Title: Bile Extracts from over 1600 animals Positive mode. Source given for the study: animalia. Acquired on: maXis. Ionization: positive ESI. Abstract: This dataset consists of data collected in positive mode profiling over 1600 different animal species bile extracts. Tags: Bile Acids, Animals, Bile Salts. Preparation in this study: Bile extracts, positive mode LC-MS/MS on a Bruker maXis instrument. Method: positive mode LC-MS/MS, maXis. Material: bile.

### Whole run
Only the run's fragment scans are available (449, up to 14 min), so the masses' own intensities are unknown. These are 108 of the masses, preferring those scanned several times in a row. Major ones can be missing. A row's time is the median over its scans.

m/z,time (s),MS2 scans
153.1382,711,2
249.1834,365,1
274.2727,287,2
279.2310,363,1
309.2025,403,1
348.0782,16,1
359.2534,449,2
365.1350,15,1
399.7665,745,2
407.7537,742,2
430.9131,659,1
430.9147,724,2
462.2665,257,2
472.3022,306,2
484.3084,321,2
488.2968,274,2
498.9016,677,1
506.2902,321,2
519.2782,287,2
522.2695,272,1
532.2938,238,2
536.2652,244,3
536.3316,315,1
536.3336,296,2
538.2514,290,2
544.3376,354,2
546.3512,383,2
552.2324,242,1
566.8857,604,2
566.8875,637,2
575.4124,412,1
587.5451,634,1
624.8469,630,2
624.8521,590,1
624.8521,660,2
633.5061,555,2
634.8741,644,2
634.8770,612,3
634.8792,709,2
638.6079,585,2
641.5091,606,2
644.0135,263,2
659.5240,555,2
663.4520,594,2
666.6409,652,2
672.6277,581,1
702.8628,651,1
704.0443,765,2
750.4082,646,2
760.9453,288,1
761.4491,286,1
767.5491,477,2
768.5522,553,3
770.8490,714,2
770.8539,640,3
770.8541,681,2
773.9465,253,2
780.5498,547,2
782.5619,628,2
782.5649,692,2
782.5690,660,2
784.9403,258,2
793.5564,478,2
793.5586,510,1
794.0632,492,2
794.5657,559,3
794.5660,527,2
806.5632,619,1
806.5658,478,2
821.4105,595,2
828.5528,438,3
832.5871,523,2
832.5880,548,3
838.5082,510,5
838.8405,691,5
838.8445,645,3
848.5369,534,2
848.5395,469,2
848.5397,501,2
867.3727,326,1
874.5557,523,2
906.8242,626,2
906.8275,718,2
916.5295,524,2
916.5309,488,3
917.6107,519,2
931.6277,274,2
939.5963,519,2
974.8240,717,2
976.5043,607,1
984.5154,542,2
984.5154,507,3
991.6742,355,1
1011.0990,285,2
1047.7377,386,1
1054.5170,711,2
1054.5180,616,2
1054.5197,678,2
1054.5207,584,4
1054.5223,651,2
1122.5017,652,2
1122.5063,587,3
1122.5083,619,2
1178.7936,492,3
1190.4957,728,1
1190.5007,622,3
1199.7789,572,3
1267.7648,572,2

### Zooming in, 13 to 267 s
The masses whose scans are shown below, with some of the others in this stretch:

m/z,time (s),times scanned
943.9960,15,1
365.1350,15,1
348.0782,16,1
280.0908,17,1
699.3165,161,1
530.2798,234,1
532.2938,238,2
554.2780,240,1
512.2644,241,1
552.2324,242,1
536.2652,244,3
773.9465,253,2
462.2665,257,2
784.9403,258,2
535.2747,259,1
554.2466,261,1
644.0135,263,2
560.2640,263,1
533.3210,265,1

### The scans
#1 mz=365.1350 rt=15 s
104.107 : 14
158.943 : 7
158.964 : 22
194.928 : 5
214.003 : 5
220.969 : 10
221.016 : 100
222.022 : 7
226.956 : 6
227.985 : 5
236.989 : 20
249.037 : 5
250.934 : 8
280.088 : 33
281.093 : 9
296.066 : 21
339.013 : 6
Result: Best ion formula, uncertain: C20H22NaO5+. Another ion of the same compound would help confirm this. Much of the strong signal is not assigned to this ion.

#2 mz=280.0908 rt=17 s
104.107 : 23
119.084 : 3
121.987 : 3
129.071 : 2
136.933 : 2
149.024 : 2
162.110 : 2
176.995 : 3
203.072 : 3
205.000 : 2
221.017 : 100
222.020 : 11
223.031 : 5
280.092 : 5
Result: [M+Na]+ of C8H20NO6P, probably Glycero-3-phosphocholine, C[N+](C)(C)CCOP(=O)([O-])OCC(O)CO. Class: Glycerophospholipids.
Possible structures for C8H20NO6P [M+Na]+ (probability): Glycero-3-phosphocholine, C[N+](C)(C)CCOP(=O)([O-])OCC(O)CO 75% | not listed 25%
Fragment ions: 104.107 C5H14NO+ choline | 221.017 C5H11NaO6P+ from *CCOP(=O)([O-])OCC(O)CO | 280.092 C8H20NNaO6P+ (precursor)

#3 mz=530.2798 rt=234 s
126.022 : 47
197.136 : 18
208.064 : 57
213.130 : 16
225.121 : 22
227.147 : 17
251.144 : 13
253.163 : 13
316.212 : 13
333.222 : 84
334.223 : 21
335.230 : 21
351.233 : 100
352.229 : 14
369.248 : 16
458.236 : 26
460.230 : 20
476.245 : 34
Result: Ion C26H44NO8S+, likely [M+H]+ of C26H43NO8S; structure open. Class: Steroids and steroid derivatives.
Fragment ions: 126.022 C2H8NO3S+ | 197.136 C12H21S+ | 208.064 C7H14NO4S+ | 213.130 C12H21OS+ | 227.147 C13H23OS+ | 316.212 C16H30NO5+ | 458.236 C26H36NO4S+ | 476.245 C26H38NO5S+

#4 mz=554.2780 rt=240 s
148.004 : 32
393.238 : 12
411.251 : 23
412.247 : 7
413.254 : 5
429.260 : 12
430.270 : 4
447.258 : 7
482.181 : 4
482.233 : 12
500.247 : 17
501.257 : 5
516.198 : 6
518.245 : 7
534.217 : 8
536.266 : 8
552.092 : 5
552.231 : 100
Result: Ion C26H45NNaO8S+, likely [M+Na]+ of C26H45NO8S; structure open.
Fragment ions: 482.181 C21H33NNaO8S+ | 536.266 C26H43NNaO7S+

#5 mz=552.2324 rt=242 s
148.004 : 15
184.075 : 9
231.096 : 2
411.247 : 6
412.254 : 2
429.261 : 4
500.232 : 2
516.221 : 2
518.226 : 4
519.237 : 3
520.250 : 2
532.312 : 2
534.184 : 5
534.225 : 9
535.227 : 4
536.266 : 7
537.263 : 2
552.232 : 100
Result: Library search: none. No formula scored well. Mass differences fit H2O to 534.225.

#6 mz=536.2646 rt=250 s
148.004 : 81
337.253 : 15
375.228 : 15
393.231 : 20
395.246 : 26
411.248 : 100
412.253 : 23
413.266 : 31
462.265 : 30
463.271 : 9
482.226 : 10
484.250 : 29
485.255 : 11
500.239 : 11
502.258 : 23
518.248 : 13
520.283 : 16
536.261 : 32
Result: Ion C26H43NNaO7S+, likely [M+Na]+ of C26H43NO7S; structure open. A better scan would help confirm this.
Fragment ions: 393.231 C19H37O6S+ | 395.246 C19H39O6S+ | 411.248 C24H36NaO4+ | 536.261 C26H43NNaO7S+ (precursor)

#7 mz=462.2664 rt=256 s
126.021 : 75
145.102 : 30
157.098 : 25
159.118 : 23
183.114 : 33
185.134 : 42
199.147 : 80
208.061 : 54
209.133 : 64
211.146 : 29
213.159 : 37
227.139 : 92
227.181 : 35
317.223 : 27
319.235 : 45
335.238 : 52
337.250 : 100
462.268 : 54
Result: Best ion formula, uncertain: C26H40NO4S+.
Fragment ions: 126.021 C2H8NO3S+ | 145.102 C11H13+ | 159.118 C12H15+ | 185.134 C11H21S+ | 199.147 C15H19+ | 208.061 C10H10NO4+ | 209.133 C16H17+ | 211.146 C16H19+ | 227.181 C14H27S+ | 337.250 C24H33O+ | 462.268 C26H40NO4S+ (precursor)

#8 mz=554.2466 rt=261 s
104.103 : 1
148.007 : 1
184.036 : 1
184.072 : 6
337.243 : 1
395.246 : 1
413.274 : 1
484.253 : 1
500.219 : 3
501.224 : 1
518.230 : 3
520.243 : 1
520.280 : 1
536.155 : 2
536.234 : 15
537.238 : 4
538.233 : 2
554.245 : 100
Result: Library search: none. Formula candidates: C27H42NO7P2+, score 0.80. Top candidate: [M+H]+ of C27H41NO7P2. If C27H42NO7P2+: assigned product ions: 536.234 C27H40NO6P2+, 184.072 C5H15NO4P+. Mass differences fit H2O to 536.234.

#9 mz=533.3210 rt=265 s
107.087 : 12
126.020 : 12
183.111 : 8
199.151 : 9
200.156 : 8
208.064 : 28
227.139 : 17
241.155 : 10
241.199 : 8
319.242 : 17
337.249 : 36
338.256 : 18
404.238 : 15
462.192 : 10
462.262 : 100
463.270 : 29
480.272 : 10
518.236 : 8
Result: [M+NH4]+ of C26H45NO7S. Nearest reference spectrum Taurocholic acid, S(=O)(=O)(O)CCNC(=O)CCC(C)C1CCC2C3C(O)CC4CC(O)CCC4(C)C3CC(O)C12C; the fit is partial, so an isomer is as likely.
Fragment ions: 126.020 C2H8NO3S+ | 199.151 C12H23S+ | 208.064 C7H14NO4S+ | 227.139 C11H19N2O3+ | 241.155 C12H21N2O3+ | 241.199 C15H29S+ | 463.270 C23H43O7S+

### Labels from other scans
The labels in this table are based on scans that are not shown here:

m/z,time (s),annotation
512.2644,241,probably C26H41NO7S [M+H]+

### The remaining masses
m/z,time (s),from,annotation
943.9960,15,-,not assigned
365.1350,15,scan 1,tentatively C20H22NaO5+ (the spectrum may be mixed)
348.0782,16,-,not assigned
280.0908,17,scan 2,"likely Glycero-3-phosphocholine, C8H20NO6P [M+Na]+"
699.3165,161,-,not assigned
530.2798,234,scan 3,probably C26H43NO8S [M+H]+
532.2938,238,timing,probably [M+H]+ of the molecule that gives 554.2780 (C26H45NO8S)
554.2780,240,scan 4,probably C26H45NO8S [M+Na]+
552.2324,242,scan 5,not assigned
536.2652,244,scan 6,probably C26H43NO7S [M+Na]+
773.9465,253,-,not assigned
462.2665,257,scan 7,tentatively C26H40NO4S+
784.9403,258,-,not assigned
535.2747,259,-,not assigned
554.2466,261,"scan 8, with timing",probably [M+K]+ of the molecule that gives 533.3210 (tentatively Taurocholic acid or an isomer)
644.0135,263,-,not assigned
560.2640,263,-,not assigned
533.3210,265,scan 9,"tentatively Taurocholic acid or an isomer, C26H45NO7S [M+NH4]+"

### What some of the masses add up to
- At 240 s, 2 masses probably come from one molecule, C26H45NO8S: 554.2780 [M+Na]+ and 532.2938 [M+H]+.
- At 265 s, 2 masses probably come from one molecule, tentatively Taurocholic acid or an isomer (C26H45NO7S): 533.3210 [M+NH4]+ and 554.2466 [M+K]+.